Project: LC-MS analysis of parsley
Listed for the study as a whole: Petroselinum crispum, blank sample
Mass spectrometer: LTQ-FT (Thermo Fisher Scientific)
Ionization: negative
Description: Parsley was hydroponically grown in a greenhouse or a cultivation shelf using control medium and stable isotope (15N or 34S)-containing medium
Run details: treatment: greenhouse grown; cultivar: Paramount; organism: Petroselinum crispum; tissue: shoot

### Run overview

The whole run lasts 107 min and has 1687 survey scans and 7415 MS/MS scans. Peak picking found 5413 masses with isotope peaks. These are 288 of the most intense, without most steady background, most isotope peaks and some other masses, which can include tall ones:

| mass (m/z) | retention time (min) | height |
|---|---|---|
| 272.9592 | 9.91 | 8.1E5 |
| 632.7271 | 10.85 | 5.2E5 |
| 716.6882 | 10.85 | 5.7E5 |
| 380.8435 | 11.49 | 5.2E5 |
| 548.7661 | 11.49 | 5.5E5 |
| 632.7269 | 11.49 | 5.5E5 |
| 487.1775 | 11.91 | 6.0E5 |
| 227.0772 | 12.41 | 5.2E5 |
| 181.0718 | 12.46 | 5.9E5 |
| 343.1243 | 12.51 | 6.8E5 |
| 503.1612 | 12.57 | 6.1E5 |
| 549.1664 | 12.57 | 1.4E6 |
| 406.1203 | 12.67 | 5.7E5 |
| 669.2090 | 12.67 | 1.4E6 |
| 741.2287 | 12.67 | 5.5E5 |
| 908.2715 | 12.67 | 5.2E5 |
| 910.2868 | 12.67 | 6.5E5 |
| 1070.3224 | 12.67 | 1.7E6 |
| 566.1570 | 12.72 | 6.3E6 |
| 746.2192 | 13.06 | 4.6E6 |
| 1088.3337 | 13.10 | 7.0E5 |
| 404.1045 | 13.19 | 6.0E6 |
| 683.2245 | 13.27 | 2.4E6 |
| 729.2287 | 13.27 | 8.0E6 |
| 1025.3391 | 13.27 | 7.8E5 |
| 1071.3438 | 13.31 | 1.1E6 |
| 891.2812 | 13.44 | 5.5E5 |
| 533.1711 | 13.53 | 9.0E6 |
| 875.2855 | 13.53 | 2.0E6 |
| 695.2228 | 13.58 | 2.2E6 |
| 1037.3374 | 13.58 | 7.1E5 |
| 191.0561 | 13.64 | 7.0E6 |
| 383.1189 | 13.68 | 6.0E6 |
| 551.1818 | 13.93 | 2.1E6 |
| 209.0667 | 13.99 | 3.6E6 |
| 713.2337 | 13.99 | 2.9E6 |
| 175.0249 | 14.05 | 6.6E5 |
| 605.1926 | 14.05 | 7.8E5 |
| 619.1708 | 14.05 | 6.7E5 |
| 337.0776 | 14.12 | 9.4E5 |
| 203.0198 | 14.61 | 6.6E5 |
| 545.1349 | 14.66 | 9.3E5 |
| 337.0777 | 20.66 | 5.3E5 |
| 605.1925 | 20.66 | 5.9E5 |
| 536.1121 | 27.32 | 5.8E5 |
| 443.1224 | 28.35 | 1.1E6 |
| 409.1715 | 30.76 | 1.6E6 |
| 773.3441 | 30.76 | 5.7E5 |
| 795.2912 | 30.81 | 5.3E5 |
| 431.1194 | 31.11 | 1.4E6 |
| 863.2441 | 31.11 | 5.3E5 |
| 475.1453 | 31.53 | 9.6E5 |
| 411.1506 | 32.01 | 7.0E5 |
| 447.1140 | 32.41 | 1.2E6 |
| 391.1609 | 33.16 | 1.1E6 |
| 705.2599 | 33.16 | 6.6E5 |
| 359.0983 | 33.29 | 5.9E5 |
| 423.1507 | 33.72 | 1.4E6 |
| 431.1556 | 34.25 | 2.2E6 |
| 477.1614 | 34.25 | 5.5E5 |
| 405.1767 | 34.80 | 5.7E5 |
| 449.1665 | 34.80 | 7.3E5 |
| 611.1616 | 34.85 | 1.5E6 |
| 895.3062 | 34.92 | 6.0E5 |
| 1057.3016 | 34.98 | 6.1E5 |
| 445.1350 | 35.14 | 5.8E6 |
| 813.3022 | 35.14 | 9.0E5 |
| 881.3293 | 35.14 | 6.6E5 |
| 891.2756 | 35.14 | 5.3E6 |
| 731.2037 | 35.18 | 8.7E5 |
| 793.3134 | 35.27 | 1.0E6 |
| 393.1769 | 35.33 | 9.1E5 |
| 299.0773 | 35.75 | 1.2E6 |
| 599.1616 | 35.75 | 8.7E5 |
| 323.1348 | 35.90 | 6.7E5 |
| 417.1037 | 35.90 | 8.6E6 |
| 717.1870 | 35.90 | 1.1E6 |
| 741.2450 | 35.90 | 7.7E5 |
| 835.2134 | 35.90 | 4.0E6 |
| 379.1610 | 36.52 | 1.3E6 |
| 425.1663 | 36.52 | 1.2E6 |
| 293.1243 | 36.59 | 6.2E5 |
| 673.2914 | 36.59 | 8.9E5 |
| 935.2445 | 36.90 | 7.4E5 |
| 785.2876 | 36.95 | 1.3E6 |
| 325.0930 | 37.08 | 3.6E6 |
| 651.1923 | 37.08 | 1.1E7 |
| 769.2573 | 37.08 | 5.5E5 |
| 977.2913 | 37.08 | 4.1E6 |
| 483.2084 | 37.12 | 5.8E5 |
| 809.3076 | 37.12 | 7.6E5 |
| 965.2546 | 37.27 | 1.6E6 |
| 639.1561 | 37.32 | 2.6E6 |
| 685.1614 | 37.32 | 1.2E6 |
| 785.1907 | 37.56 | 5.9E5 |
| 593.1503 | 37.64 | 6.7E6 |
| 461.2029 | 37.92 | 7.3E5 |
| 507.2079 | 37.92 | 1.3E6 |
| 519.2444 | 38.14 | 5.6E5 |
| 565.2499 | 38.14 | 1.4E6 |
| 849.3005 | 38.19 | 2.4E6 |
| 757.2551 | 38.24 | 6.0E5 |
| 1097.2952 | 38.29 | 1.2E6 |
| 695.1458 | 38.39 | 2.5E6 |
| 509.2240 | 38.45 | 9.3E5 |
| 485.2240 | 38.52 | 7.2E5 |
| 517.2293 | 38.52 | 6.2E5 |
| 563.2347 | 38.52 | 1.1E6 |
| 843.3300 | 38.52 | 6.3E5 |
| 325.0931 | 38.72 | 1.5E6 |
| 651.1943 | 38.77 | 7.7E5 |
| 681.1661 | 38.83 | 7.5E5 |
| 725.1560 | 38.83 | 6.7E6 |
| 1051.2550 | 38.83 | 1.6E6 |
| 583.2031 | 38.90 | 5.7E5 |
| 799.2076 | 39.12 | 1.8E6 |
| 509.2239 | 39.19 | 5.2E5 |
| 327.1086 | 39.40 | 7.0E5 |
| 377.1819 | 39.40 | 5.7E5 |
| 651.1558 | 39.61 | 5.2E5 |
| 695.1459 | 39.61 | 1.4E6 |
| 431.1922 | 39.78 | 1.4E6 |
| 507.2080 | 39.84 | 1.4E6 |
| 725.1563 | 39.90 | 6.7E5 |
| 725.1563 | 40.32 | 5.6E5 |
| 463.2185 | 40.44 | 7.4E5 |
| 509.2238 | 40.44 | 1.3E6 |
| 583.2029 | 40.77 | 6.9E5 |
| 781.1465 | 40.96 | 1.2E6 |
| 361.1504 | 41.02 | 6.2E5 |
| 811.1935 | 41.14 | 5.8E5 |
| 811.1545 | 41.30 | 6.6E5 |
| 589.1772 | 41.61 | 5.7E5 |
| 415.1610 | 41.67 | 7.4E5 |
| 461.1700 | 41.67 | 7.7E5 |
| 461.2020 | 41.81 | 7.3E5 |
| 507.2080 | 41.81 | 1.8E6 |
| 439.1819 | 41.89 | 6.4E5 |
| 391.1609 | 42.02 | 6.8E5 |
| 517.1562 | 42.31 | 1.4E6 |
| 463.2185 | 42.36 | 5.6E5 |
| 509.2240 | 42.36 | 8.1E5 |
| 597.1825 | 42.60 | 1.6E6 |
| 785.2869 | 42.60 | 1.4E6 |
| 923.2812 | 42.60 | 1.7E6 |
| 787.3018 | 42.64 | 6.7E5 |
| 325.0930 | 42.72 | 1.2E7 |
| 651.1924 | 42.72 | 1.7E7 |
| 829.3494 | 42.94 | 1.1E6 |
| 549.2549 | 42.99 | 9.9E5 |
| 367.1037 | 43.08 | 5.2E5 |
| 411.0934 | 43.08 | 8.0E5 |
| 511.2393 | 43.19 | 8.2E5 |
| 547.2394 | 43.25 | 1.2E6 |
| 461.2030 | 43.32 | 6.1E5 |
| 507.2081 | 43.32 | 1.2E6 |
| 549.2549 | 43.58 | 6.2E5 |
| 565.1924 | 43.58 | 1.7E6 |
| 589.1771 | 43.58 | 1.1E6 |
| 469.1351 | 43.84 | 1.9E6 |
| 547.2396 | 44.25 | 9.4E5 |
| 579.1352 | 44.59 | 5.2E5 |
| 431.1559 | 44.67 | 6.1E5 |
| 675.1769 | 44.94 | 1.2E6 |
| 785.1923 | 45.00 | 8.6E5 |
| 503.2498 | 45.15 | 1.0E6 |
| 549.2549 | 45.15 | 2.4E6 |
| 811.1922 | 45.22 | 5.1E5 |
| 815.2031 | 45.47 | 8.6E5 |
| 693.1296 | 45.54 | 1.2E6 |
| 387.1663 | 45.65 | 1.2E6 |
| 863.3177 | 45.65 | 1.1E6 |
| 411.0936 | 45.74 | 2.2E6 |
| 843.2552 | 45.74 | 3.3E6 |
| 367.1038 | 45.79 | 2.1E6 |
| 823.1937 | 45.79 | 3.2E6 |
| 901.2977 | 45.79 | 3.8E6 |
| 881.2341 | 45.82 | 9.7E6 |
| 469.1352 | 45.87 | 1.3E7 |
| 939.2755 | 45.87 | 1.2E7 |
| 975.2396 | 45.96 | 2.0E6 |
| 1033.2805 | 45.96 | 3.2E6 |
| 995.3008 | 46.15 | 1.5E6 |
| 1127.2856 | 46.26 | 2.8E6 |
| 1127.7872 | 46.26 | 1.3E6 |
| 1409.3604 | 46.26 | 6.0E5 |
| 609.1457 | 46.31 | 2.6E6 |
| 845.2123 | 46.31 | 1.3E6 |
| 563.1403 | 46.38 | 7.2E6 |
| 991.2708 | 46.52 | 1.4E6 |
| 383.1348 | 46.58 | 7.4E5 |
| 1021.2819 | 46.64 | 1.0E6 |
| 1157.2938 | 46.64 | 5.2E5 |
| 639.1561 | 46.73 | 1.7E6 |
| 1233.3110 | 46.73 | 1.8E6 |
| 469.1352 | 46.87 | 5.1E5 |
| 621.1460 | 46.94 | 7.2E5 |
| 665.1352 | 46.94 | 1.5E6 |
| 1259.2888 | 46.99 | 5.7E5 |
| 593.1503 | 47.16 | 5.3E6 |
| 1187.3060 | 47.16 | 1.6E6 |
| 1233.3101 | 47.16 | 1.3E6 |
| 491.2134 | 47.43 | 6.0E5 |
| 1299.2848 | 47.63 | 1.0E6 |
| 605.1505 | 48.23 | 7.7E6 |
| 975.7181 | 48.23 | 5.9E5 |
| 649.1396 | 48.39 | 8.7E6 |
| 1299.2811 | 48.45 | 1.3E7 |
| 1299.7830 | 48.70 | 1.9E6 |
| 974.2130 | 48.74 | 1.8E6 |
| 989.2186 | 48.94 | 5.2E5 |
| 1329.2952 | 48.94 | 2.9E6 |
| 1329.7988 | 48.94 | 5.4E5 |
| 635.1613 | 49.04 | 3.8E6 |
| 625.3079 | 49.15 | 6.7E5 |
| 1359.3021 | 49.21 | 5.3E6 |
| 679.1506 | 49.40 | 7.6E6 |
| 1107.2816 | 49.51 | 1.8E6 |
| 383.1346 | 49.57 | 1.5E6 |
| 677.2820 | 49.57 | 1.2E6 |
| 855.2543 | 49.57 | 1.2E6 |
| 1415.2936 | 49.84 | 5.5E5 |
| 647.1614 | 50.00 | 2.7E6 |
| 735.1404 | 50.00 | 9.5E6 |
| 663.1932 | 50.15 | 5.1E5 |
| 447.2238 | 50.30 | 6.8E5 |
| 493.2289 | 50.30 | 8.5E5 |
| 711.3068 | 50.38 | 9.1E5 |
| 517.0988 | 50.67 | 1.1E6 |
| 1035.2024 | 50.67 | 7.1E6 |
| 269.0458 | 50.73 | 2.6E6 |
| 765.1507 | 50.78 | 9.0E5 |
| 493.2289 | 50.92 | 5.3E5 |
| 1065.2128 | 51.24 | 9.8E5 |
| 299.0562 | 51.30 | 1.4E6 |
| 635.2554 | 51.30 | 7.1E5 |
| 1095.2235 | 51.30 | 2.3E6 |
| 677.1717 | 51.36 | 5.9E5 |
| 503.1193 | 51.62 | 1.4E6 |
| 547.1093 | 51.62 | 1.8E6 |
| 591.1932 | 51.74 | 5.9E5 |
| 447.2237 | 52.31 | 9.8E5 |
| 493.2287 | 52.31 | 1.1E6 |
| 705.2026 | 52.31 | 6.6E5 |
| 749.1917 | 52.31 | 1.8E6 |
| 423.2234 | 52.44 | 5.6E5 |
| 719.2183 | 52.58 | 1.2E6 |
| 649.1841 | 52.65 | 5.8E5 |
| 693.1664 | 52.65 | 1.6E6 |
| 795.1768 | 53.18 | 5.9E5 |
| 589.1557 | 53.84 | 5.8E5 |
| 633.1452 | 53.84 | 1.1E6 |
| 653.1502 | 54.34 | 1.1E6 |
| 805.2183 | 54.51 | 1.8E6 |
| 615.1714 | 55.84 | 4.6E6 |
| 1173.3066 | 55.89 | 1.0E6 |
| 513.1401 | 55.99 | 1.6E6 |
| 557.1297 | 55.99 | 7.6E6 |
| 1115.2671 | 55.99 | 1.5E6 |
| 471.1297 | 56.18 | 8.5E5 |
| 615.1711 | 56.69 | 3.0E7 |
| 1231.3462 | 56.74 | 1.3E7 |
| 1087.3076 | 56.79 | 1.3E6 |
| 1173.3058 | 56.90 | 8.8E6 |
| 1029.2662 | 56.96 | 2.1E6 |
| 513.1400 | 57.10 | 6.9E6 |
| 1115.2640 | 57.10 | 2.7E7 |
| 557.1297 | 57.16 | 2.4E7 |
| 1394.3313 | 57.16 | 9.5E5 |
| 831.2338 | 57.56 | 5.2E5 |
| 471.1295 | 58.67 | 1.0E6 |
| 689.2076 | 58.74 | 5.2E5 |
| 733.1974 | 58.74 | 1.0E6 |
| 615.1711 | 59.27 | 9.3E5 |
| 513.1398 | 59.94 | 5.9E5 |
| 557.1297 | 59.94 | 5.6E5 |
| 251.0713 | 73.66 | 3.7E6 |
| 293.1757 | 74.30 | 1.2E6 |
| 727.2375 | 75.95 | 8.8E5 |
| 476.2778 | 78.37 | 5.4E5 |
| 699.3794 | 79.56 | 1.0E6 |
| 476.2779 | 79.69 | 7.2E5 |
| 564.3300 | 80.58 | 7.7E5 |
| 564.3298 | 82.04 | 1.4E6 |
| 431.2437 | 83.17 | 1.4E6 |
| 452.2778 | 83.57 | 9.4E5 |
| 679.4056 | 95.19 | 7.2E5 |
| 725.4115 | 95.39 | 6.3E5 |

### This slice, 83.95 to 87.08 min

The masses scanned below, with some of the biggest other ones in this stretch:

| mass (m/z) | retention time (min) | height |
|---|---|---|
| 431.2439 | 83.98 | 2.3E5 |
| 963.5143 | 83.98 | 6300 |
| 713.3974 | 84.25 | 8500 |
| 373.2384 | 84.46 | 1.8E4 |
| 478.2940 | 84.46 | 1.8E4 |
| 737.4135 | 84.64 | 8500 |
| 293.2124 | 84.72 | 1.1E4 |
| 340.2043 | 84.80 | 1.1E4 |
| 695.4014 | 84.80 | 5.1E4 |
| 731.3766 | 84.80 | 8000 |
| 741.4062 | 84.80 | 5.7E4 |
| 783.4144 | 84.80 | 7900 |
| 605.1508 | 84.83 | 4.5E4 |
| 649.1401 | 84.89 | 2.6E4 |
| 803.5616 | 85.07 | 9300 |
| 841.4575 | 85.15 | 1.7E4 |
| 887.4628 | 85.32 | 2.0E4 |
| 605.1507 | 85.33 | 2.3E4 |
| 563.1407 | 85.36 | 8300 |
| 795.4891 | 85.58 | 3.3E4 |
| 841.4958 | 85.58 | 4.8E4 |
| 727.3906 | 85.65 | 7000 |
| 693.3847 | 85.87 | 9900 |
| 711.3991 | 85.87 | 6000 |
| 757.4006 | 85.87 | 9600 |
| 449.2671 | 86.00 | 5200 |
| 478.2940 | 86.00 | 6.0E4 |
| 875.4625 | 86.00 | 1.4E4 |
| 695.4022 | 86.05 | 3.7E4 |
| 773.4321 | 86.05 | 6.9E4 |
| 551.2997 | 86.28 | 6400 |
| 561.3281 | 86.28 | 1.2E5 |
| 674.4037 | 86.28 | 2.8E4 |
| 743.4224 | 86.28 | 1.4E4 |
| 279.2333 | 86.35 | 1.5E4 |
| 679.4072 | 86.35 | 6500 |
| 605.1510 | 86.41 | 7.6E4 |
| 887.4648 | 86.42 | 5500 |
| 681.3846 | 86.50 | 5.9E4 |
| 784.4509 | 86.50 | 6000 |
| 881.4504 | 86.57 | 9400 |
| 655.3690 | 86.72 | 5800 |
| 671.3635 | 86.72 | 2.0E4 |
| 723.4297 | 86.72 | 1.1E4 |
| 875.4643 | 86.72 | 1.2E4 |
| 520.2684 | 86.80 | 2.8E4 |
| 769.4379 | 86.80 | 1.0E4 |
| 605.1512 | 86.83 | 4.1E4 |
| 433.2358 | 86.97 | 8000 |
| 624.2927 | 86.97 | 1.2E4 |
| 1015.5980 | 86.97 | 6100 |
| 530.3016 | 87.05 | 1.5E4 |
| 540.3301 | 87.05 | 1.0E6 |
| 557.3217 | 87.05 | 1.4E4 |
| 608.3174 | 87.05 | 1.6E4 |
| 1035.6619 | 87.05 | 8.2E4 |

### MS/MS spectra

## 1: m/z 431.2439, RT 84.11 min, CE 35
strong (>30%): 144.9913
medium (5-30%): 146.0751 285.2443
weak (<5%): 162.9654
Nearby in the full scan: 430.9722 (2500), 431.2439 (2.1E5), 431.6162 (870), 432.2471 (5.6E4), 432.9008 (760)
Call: Best ion formula, uncertain: C25H35O6-. Much of the strong signal is not assigned to this ion.

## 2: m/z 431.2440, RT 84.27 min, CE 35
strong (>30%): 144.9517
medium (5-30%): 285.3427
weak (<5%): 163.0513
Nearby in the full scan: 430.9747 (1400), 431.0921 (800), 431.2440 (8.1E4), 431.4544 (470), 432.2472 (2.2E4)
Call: The ion is C25H35O6-. A better scan would help confirm this. Much of the strong signal is not assigned to this ion.

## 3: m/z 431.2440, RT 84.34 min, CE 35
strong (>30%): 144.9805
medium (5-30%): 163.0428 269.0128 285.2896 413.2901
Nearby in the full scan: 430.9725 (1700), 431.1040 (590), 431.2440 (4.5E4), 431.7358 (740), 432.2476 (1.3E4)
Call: The ion is C25H35O6-. A better scan would help confirm this. Much of the strong signal is not assigned to this ion.

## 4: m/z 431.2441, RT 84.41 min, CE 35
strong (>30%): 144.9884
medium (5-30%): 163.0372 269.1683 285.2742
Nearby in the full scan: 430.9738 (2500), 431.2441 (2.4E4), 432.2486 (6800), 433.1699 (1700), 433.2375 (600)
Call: The ion is C25H35O6-. A better scan would help confirm this. Much of the strong signal is not assigned to this ion.

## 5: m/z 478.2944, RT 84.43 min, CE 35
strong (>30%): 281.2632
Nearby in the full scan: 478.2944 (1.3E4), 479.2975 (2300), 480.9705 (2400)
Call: Best ion formula, uncertain: C23H45NO7P-. A better scan would help confirm this.

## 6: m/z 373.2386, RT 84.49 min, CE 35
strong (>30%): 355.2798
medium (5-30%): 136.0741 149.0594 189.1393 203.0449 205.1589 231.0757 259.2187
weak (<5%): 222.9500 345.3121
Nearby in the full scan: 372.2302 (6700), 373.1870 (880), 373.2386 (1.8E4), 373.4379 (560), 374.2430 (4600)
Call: Best ion formula, uncertain: C23H33O4-. Much of the strong signal is not assigned to this ion.

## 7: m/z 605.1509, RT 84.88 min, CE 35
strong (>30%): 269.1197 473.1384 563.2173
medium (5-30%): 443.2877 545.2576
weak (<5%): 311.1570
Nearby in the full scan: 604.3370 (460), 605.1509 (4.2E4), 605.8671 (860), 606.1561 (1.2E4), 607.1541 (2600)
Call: Best ion formula, uncertain: C28H29O15-. A better scan would help confirm this. Much of the strong signal is not assigned to this ion.

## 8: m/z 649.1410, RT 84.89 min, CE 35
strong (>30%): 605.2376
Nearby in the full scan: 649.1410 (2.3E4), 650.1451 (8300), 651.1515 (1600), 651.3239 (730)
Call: Best ion formula, uncertain: C29H29O17-. A better scan would help confirm this. Much of the strong signal is not assigned to this ion.

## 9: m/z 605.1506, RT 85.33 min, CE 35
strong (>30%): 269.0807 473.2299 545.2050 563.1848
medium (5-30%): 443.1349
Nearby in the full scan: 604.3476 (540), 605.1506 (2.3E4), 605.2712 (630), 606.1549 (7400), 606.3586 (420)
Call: Best ion formula, uncertain: C28H29O15-. Much of the strong signal is not assigned to this ion.

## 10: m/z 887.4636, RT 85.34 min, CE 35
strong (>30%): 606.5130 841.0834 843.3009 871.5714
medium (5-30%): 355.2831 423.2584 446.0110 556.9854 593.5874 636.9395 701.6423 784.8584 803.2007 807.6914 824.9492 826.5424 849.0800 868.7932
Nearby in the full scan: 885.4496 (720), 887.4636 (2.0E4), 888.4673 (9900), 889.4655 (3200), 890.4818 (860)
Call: Best ion formula, uncertain: C44H71O18-. Much of the strong signal is not assigned to this ion.

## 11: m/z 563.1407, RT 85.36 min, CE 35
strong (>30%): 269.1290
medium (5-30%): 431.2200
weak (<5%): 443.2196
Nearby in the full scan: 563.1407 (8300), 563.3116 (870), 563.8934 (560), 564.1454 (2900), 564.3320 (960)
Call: The ion is C26H27O14-. A better scan would help confirm this. Much of the strong signal is not assigned to this ion.

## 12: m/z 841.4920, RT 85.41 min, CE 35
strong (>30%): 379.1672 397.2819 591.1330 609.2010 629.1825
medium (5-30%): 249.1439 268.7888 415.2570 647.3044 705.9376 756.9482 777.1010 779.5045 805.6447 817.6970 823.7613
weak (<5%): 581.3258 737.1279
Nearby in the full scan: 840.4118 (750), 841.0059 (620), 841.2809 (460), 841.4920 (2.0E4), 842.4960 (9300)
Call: Best ion formula, uncertain: C44H73O15-. Another ion of the same compound would help confirm this. Much of the strong signal is not assigned to this ion.

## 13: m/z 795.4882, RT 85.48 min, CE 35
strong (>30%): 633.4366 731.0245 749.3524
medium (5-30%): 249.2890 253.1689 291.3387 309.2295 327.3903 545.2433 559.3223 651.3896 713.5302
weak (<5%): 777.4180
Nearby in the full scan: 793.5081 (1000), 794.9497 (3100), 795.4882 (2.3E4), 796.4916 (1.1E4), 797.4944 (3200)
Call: Best ion formula, uncertain: C43H71O13-. Much of the strong signal is not assigned to this ion.

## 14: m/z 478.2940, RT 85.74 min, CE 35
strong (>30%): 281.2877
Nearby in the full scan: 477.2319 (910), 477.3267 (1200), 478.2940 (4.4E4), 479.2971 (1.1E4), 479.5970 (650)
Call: Best ion formula, uncertain: C23H45NO7P-. A better scan would help confirm this.

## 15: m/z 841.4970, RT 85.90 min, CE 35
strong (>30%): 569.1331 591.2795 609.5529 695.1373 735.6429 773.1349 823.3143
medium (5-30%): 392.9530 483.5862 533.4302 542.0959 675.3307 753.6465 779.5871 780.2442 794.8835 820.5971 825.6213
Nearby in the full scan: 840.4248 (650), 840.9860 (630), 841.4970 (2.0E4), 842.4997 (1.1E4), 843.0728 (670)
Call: Best ion formula, uncertain: C44H73O15-. Another ion of the same compound would help confirm this. Much of the strong signal is not assigned to this ion.

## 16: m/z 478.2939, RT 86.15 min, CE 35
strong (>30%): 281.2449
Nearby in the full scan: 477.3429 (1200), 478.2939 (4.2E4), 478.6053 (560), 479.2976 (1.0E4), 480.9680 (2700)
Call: Best ion formula, uncertain: C23H45NO7P-. A better scan would help confirm this.

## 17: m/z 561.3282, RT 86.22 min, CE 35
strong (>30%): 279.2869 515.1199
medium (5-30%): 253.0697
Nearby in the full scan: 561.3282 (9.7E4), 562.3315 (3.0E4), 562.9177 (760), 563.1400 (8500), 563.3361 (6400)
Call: Best ion formula, uncertain: C28H49O11-. Another ion of the same compound would help confirm this. Much of the strong signal is not assigned to this ion.

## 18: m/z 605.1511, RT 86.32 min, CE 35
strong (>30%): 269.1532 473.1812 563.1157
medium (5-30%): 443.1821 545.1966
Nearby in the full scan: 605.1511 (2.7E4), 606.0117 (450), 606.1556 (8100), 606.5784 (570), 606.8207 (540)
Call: Best ion formula, uncertain: C28H29O15-. A better scan would help confirm this.

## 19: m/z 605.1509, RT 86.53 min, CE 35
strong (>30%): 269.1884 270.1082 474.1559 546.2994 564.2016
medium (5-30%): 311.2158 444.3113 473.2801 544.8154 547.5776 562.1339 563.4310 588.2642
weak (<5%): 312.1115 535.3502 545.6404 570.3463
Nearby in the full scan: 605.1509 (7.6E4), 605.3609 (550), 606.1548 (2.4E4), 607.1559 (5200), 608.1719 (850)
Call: Best ion formula, uncertain: C28H29O15-. A better scan would help confirm this. Much of the strong signal is not assigned to this ion.

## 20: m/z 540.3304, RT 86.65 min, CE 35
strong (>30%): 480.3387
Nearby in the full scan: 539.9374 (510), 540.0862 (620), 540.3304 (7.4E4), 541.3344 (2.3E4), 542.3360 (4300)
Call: The ion is C25H51NO9P-. A better scan would help confirm this. Much of the strong signal is not assigned to this ion.

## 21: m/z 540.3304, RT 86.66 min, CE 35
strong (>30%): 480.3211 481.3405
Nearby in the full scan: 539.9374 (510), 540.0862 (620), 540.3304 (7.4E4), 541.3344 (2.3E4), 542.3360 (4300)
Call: Best ion formula, uncertain: C25H51NO9P-.

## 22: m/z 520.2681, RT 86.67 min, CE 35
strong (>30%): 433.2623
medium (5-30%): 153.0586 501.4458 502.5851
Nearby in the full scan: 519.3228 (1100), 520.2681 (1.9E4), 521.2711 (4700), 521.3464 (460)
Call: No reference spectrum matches. No confident formula.

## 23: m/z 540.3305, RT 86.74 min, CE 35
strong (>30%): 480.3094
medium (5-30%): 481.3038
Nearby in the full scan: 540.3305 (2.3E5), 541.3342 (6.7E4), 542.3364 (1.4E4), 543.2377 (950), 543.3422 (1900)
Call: Best ion formula, uncertain: C25H51NO9P-.
Assigned peaks:
480.3094 = C23H47NO7P-

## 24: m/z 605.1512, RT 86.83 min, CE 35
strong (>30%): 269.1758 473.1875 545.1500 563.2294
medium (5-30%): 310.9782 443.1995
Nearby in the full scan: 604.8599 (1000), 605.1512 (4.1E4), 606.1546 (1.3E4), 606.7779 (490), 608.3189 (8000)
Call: Best ion formula, uncertain: C28H29O15-. A better scan would help confirm this.

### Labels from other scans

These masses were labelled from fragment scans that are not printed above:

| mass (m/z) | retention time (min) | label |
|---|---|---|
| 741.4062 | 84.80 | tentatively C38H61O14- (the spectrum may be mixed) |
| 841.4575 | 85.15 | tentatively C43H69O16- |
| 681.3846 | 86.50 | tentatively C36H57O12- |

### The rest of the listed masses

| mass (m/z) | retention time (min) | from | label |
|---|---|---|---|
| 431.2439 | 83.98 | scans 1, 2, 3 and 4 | tentatively C25H35O6- (the spectrum may be mixed) |
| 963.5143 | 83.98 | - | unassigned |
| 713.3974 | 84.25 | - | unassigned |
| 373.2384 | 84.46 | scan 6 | tentatively C23H33O4- (the spectrum may be mixed) |
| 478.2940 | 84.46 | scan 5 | tentatively C23H45NO7P- |
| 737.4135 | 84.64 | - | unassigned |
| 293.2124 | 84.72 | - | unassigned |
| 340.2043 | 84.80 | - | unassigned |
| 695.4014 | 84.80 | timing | probably [M-H]- of the molecule that gives 741.4062 (tentatively C37H60O12) |
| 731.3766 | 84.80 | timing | probably [M+Cl]- of the molecule that gives 741.4062 (tentatively C37H60O12) |
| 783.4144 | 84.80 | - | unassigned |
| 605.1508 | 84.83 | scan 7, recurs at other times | tentatively C28H29O15- (the spectrum may be mixed) (perhaps background, or a peak's tail) |
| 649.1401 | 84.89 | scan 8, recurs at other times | tentatively C29H29O17- (the spectrum may be mixed) (perhaps background, or a peak's tail) |
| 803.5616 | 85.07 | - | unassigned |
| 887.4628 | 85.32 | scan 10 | tentatively C44H71O18- (the spectrum may be mixed) |
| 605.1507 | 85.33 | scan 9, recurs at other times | tentatively C28H29O15- (the spectrum may be mixed) (perhaps background, or a peak's tail) |
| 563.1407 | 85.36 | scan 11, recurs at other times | probably C26H27O14- (the spectrum may be mixed) (perhaps background, or a peak's tail) |
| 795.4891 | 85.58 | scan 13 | tentatively C43H71O13- (the spectrum may be mixed) |
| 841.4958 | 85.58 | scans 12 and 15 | tentatively C44H73O15- (the spectrum may be mixed) |
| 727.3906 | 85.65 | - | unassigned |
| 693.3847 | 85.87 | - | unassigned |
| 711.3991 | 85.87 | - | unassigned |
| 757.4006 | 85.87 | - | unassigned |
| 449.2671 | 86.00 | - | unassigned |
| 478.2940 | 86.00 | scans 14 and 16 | tentatively C23H45NO7P- |
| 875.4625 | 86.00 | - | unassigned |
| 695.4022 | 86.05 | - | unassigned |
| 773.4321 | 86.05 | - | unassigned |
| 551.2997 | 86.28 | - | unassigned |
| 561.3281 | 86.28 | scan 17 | tentatively C28H49O11- (the spectrum may be mixed) |
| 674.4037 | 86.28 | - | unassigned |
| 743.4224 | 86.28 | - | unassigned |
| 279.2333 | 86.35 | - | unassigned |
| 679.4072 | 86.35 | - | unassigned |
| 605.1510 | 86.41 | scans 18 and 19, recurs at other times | tentatively C28H29O15- (perhaps background, or a peak's tail) |
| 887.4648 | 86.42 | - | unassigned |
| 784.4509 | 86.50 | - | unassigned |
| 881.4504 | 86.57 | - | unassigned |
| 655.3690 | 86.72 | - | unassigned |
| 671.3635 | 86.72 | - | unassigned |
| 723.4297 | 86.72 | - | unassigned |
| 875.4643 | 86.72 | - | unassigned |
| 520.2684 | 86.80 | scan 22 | unassigned |
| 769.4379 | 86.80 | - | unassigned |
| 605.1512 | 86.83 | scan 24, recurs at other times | tentatively C28H29O15- (perhaps background, or a peak's tail) |
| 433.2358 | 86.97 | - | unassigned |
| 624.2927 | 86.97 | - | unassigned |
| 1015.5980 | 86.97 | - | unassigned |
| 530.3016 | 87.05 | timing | probably [M+Cl]- of the molecule that gives 540.3301 (C24H50NO7P) |
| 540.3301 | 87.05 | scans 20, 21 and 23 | probably C25H51NO9P- (the spectrum may be mixed), which with 530.3016, 557.3217 and 608.3174 fits [M+HCOO]- of C24H50NO7P |
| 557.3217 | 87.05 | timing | probably [M+NO3]- of the molecule that gives 540.3301 (C24H50NO7P) |
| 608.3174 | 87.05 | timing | probably [M+HCOO+HCOONa]- of the molecule that gives 540.3301 (C24H50NO7P) |
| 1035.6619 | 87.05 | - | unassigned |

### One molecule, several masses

- At 84.80 min, 3 masses probably come from one molecule, C37H60O12: 741.4062 [M+HCOO]-, 695.4014 [M-H]- and 731.3766 [M+Cl]-.
- At 87.05 min, 4 masses probably come from one molecule, C24H50NO7P: 540.3301 [M+HCOO]-, 530.3016 [M+Cl]-, 557.3217 [M+NO3]- and 608.3174 [M+HCOO+HCOONa]-.